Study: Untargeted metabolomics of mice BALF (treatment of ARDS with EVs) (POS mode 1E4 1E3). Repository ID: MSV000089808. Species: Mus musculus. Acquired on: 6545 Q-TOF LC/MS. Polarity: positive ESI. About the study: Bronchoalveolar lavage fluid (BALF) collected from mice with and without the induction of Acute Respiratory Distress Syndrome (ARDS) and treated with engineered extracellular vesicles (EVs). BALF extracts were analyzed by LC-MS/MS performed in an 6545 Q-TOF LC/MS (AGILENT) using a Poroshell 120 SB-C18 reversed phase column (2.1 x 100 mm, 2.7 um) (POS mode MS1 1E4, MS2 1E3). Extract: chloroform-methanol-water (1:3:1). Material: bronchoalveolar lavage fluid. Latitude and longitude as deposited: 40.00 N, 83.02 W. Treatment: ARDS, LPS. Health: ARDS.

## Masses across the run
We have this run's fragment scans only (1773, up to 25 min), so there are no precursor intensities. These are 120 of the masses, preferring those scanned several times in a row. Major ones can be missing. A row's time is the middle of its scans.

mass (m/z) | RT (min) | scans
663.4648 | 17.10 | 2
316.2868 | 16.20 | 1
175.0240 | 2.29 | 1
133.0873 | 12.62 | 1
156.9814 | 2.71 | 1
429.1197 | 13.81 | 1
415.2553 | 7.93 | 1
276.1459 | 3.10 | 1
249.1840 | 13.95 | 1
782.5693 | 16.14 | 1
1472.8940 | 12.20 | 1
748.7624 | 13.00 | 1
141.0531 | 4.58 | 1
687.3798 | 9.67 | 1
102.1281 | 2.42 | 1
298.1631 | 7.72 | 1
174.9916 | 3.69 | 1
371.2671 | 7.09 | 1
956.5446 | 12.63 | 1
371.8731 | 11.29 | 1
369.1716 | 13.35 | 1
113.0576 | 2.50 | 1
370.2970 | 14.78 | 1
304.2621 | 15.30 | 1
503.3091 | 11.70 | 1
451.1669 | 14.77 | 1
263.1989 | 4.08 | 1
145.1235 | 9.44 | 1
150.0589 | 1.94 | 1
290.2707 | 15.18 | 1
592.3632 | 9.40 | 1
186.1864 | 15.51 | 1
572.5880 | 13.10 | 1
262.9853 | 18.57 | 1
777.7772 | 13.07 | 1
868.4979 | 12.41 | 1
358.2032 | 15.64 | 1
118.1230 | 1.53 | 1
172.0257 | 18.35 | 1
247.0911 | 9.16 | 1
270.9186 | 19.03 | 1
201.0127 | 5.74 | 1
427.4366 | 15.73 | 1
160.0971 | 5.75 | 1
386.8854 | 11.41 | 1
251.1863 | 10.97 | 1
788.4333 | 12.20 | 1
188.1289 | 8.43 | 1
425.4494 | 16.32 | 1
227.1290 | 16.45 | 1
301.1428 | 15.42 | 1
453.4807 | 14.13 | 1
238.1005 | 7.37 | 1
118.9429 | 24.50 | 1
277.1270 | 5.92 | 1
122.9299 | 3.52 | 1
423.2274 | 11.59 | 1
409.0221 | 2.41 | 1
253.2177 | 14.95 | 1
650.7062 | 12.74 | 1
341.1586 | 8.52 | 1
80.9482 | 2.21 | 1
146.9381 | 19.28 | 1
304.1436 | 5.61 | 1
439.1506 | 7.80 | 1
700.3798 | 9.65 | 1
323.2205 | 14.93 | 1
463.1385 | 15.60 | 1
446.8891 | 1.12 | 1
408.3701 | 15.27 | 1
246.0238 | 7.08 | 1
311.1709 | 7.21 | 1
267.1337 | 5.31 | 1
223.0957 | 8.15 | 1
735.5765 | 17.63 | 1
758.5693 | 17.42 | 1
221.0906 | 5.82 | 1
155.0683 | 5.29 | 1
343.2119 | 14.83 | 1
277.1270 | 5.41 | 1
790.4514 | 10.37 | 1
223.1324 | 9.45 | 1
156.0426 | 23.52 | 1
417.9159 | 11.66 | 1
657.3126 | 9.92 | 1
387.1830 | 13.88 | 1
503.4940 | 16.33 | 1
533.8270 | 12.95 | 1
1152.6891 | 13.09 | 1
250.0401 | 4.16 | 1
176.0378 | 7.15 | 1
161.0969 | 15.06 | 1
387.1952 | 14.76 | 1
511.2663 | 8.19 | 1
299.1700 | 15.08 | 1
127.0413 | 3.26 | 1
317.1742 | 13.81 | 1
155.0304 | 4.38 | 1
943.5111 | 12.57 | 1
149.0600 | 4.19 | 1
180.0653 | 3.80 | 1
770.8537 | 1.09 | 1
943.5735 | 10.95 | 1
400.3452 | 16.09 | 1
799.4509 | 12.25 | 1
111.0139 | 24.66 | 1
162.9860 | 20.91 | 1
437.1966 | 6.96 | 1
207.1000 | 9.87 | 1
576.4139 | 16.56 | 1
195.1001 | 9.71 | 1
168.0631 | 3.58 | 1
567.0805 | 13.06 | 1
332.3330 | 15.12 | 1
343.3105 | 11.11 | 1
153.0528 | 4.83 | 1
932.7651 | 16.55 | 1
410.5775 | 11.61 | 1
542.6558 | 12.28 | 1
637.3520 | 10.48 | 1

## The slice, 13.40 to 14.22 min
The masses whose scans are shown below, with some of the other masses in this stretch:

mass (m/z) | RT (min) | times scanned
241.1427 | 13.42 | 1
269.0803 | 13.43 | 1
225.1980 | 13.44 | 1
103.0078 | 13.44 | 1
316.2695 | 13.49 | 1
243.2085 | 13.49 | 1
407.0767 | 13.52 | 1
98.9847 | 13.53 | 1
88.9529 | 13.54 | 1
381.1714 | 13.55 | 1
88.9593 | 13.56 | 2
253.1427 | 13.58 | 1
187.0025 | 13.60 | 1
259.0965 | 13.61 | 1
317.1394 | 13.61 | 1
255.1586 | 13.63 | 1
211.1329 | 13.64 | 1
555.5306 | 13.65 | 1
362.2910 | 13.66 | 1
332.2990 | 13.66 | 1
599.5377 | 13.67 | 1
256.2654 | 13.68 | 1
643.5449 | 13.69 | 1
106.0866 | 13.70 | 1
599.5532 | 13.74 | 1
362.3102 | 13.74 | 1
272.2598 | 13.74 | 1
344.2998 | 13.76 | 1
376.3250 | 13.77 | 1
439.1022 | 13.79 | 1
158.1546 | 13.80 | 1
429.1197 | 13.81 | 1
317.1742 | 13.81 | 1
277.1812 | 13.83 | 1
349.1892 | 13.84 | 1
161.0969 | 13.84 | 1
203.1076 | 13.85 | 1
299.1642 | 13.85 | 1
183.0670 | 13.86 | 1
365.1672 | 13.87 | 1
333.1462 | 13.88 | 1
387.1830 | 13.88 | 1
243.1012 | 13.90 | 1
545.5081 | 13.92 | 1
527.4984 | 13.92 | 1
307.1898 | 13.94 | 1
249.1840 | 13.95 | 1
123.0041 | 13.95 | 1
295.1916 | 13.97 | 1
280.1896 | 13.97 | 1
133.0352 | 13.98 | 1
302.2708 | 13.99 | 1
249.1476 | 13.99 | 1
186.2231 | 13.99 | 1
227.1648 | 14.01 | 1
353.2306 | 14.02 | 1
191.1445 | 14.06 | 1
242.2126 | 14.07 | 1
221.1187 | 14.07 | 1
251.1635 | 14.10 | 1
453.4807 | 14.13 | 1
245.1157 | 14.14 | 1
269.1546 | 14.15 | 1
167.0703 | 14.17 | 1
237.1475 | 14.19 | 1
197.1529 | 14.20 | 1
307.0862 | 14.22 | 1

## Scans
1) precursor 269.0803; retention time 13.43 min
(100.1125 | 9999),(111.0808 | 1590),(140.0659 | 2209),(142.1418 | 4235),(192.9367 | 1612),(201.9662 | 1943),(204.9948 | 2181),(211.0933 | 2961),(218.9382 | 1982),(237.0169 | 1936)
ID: No confident formula. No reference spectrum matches.

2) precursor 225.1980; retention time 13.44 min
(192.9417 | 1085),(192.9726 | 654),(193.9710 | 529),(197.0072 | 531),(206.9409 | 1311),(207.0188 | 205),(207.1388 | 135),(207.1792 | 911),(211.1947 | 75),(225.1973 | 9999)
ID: Best ion formula, uncertain: C13H25N2O+. A better scan would help confirm this.

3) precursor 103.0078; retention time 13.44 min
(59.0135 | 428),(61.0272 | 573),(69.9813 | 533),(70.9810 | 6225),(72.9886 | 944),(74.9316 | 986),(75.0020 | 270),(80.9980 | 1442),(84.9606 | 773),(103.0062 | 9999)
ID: Likely inorganic or metal-containing ion.

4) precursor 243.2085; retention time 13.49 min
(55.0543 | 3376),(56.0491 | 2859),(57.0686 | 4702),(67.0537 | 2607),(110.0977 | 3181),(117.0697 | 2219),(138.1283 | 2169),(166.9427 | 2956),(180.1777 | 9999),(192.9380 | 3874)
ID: No confident formula. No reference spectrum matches.

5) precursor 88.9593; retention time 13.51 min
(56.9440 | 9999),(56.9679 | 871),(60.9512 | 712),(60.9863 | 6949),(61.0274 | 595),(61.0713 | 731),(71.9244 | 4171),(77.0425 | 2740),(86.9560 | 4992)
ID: Likely inorganic or metal-containing ion.

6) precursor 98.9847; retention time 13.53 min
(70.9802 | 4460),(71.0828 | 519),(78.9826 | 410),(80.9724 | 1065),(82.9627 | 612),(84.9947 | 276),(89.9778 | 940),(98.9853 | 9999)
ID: Likely inorganic or metal-containing ion. A better scan would help confirm this.

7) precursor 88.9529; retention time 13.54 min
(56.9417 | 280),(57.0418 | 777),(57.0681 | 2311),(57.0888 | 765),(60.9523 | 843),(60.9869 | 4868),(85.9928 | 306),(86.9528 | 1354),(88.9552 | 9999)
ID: Likely inorganic or metal-containing ion.

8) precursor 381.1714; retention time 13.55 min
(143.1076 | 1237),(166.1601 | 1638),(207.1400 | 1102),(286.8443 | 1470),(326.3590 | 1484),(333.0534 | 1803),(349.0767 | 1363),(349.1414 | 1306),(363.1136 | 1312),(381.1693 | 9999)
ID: No confident formula. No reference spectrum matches.

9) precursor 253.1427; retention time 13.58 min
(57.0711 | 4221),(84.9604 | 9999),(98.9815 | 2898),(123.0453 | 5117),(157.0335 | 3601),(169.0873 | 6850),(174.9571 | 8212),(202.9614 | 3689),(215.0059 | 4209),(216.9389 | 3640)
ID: Best ion formula, uncertain: C12H22NaO4+. Some main peaks are unassigned, so the spectrum may be mixed.

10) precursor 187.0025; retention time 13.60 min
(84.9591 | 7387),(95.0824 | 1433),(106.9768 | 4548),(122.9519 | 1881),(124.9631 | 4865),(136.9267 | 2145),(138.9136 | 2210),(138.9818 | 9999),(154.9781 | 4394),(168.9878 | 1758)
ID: Best ion formula, uncertain: C5H4ClN4O2+. Some main peaks are unassigned, so the spectrum may be mixed.

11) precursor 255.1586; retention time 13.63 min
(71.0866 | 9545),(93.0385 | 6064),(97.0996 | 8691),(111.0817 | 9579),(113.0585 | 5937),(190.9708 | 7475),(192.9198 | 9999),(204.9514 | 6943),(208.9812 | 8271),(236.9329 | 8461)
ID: No confident formula. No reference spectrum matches.

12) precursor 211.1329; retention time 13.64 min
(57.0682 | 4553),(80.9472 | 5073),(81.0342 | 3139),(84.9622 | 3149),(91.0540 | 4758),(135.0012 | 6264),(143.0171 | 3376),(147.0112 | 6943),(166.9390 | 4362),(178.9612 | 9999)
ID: No confident formula. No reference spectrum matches.

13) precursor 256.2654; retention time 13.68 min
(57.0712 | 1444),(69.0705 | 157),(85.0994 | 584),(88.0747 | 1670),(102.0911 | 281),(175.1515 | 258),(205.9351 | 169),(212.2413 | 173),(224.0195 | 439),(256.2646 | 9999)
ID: Assigned ions: 102.0911 C5H12NO+, 69.0705 C5H9+. Likely formula C16H33NO ([M+H]+, ion C16H34NO+).

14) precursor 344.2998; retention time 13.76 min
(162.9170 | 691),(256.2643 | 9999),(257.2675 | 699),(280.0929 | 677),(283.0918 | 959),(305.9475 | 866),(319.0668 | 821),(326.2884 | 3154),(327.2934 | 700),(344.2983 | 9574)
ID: Mass differences fit H2O to 326.2884. Tentative formulas, best first: C20H42NOS+, score 0.22. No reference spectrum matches.

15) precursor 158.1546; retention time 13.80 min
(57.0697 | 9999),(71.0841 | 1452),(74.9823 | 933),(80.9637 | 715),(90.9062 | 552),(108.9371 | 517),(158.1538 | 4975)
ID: The ion is C9H20NO+. A better scan would help confirm this.

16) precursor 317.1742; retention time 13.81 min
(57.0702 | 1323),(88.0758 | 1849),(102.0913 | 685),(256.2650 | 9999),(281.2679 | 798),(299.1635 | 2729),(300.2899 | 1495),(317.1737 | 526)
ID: Mass differences fit H2O to 299.1635. Best ion formula, uncertain: C17H26NaO4+. Another ion of the same compound would help confirm this. Some main peaks are unassigned, so the spectrum may be mixed.

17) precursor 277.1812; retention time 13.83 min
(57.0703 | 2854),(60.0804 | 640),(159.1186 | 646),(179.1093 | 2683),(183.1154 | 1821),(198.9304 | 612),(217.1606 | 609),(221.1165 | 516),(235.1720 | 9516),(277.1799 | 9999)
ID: Best ion formula, uncertain: C17H25O3+. A better scan would help confirm this.

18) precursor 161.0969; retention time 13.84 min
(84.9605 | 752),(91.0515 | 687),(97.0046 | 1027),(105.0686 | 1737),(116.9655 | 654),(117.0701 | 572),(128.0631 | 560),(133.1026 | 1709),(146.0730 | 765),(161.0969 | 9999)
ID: Mass differences fit CO to 133.1026. Best ion formula, uncertain: C11H13O+.

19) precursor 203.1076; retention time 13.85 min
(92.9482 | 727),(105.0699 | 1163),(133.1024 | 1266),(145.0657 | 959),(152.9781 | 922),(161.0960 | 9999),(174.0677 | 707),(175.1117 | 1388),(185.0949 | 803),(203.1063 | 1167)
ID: The ion is C13H15O2+.

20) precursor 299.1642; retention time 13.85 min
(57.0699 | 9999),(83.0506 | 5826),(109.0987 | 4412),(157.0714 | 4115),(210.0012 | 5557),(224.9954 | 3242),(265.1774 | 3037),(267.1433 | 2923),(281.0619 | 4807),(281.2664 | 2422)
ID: The ion is C17H24NaO3+. Another ion of the same compound would help confirm this.

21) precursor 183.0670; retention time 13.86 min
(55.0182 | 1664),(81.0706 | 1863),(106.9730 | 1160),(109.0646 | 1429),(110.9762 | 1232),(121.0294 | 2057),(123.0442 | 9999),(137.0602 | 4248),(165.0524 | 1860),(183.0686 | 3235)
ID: Mass differences fit CH2O2 to 137.0602. Likely formula C9H10O4 ([M+H]+, ion C9H11O4+).

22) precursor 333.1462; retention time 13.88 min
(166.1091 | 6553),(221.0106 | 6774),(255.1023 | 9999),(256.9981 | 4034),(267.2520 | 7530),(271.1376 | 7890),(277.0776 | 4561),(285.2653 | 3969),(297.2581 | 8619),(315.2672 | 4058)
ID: No confident formula. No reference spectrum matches.

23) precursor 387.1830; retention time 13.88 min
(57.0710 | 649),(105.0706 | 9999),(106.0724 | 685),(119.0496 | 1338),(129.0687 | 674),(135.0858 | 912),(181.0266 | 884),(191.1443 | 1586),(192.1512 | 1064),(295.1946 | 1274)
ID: [M+H]+ of C22H26O6; best candidate, uncertain: Cc1ccc(C2OC3COC(c4ccc(C)cc4)OC3C(C(O)CO)O2)cc1. A better scan would help confirm this.
Possible structures for C22H26O6 [M+H]+ (probability): Cc1ccc(C2OC3COC(c4ccc(C)cc4)OC3C(C(O)CO)O2)cc1 (0.62) | none of these (0.38)

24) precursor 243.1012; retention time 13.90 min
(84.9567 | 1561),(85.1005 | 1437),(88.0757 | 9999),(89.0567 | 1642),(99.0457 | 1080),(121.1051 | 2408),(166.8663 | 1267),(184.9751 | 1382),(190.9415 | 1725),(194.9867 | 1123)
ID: The ion is C13H16NaO3+. Another ion of the same compound would help confirm this. Some main peaks are unassigned, so the spectrum may be mixed.

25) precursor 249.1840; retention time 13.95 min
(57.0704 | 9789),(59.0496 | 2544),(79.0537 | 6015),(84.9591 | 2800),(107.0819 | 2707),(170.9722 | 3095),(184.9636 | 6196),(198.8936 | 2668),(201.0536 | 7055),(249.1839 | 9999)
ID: The ion is C14H26NaO2+. Another ion of the same compound would help confirm this.

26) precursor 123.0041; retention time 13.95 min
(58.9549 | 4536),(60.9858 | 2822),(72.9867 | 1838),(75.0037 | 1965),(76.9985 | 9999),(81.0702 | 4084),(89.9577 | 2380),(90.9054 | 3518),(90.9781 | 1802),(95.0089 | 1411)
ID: Likely inorganic or metal-containing ion. A better scan would help confirm this.

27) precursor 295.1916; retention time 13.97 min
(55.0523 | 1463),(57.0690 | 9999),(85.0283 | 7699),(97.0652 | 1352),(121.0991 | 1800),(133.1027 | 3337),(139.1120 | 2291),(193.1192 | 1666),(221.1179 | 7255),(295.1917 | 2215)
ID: The ion is C17H27O4+. A better scan would help confirm this.

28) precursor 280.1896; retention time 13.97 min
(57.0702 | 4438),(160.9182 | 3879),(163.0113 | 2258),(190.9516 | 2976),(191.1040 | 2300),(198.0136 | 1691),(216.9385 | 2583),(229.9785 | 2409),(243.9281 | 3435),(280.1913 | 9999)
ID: No confident formula. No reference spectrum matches.

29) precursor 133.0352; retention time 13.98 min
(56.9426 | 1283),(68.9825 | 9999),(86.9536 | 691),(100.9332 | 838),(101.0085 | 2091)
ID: Probably not a sample metabolite as such: magnesium adduct ion, MgC3H9O4+.

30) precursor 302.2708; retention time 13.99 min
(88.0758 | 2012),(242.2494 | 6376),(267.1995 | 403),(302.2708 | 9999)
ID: Mass differences fit C2H4O2 to 242.2494. Tentative formulas, best first: C17H36NO3+, score 0.91. The first would be C17H35NO3 as [M+H]+. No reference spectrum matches.

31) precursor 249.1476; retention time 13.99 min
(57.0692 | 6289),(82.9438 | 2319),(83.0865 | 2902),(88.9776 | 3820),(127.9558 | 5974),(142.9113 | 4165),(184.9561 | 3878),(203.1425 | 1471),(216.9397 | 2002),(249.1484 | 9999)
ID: Mass differences fit CH2O2 to 203.1425. The ion is C13H22NaO3+. Another ion of the same compound would help confirm this.

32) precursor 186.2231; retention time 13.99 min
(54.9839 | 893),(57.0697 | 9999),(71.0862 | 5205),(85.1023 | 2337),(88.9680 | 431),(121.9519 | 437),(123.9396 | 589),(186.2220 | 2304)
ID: The ion is C12H28N+. Class: Organonitrogen compounds.

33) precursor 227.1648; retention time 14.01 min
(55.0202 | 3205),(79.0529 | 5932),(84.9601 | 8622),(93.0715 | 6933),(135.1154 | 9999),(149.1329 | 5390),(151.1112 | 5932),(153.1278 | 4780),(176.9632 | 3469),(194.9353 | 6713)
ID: Assigned product ions: 153.1278 C10H17O+, 149.1329 C11H17+. The ion is C13H23O3+. Some main peaks are unassigned, so the spectrum may be mixed.

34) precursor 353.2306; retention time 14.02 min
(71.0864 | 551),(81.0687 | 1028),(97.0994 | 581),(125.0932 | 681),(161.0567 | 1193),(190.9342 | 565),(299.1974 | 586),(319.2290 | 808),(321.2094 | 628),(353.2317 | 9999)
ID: Mass differences fit 3 H2O to 299.1974. No confident formula. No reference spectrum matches.

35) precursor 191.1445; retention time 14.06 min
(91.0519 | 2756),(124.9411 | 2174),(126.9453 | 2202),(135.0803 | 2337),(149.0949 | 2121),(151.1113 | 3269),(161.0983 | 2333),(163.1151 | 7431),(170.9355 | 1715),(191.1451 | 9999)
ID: Mass differences fit C4H8 to 135.0803. Best ion formula, uncertain: C13H19O+. Some main peaks are unassigned, so the spectrum may be mixed.

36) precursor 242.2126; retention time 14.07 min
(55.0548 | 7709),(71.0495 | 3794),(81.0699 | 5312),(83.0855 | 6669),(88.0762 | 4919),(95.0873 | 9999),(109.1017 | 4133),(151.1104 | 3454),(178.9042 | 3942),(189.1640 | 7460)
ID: The ion is C14H28NO2+. Some main peaks are unassigned, so the spectrum may be mixed.

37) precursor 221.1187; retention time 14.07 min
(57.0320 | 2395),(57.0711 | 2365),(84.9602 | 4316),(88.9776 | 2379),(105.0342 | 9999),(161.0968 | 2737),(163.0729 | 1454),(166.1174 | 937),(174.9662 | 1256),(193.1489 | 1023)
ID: Mass differences fit C2H4O2 to 161.0968. The ion is C13H17O3+.

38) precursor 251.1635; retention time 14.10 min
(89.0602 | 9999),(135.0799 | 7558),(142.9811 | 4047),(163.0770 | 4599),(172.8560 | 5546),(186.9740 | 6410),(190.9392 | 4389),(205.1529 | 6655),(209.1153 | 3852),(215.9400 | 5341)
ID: Mass differences fit C3H6 to 209.1153. No confident formula. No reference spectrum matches.

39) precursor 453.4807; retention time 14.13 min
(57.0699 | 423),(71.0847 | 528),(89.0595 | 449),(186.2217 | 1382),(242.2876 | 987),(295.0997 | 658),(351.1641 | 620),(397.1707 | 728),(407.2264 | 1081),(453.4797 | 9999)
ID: Best ion formula, uncertain: C29H61N2O+.

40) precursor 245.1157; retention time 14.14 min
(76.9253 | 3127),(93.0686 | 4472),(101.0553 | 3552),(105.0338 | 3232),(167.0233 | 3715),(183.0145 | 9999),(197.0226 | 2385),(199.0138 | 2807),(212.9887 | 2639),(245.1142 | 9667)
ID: No confident formula. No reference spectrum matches.

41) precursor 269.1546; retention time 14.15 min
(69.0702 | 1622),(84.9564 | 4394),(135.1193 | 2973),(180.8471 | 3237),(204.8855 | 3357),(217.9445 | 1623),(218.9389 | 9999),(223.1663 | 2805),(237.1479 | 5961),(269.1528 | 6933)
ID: No confident formula. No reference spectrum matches.

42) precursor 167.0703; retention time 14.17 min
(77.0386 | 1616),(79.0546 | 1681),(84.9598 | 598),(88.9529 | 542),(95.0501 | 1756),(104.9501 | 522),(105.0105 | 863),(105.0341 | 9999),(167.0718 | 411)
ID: Assigned ions: 105.0341 C7H5O+, 95.0501 C6H7O+. Likely 2-Hydroxyethyl benzoate, O=C(OCCO)c1ccccc1 (C9H10O3, [M+H]+). Class: Benzene and substituted derivatives.
Possible structures for C9H10O3 [M+H]+ (probability): 2-Hydroxyethyl benzoate, O=C(OCCO)c1ccccc1 (0.74) | none of these (0.26)

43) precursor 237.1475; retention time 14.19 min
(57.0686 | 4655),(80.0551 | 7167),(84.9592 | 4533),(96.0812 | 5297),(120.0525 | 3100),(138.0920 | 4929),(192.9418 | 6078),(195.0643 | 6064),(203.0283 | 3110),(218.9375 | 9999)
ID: No confident formula. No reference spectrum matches.

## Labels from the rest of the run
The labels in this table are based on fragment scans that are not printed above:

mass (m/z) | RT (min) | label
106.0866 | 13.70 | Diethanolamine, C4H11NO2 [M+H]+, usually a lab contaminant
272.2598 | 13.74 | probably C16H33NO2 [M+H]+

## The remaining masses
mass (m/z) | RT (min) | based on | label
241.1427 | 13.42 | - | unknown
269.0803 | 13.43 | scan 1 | unknown
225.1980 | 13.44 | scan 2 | tentatively C13H25N2O+
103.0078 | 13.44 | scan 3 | probably an inorganic or metal-containing ion
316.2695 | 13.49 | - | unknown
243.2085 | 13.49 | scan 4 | unknown
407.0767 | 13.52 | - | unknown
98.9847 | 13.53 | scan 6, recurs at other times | probably an inorganic or metal-containing ion (perhaps background, or a peak's tail)
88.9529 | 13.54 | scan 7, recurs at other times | probably an inorganic or metal-containing ion (perhaps background, or a peak's tail)
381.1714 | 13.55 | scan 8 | unknown
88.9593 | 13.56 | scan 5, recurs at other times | probably an inorganic or metal-containing ion (perhaps background, or a peak's tail)
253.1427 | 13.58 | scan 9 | tentatively C12H22NaO4+ (the spectrum may be mixed)
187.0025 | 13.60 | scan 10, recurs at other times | tentatively C5H4ClN4O2+ (the spectrum may be mixed) (perhaps background, or a peak's tail)
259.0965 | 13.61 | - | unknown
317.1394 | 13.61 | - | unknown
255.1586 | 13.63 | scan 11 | unknown
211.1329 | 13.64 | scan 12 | unknown
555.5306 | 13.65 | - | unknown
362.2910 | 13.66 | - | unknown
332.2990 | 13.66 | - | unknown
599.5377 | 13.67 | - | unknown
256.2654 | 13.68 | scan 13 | probably C16H33NO [M+H]+
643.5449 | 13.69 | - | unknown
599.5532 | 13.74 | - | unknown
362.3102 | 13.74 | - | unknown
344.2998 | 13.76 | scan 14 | unknown
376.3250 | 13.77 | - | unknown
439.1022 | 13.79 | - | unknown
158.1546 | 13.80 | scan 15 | probably C9H20NO+
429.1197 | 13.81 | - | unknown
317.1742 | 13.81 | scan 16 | tentatively C17H26NaO4+ (the spectrum may be mixed)
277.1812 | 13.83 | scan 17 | tentatively C17H25O3+
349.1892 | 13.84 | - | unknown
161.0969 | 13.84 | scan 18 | tentatively C11H13O+
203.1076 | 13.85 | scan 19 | C13H15O2+
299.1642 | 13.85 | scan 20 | probably C17H24NaO3+
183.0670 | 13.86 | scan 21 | probably C9H10O4 [M+H]+
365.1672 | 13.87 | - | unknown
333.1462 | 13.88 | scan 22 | unknown
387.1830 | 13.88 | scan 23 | tentatively Cc1ccc(C2OC3COC(c4ccc(C)cc4)OC3C(C(O)CO)O2)cc1, C22H26O6 [M+H]+
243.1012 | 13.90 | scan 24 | probably C13H16NaO3+ (the spectrum may be mixed)
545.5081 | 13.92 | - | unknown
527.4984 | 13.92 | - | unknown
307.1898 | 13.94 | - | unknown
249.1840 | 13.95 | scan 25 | probably C14H26NaO2+
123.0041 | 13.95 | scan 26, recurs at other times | probably an inorganic or metal-containing ion (perhaps background, or a peak's tail)
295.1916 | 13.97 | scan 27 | probably C17H27O4+
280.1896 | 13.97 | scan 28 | unknown
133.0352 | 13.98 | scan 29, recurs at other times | probably a magnesium adduct ion (perhaps background, or a peak's tail)
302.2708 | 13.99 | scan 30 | unknown
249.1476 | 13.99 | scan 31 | probably C13H22NaO3+
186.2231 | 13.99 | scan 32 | C12H28N+
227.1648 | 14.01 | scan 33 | probably C13H23O3+ (the spectrum may be mixed)
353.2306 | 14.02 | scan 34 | unknown
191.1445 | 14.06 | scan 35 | tentatively C13H19O+ (the spectrum may be mixed)
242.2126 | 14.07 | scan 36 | probably C14H28NO2+ (the spectrum may be mixed)
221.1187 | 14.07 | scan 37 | probably C13H17O3+
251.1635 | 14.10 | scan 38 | unknown
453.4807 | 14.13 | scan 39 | tentatively C29H61N2O+
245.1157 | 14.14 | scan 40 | unknown
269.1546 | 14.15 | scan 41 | unknown
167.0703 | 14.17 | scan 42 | likely 2-Hydroxyethyl benzoate, C9H10O3 [M+H]+, usually a lab contaminant
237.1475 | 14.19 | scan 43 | unknown
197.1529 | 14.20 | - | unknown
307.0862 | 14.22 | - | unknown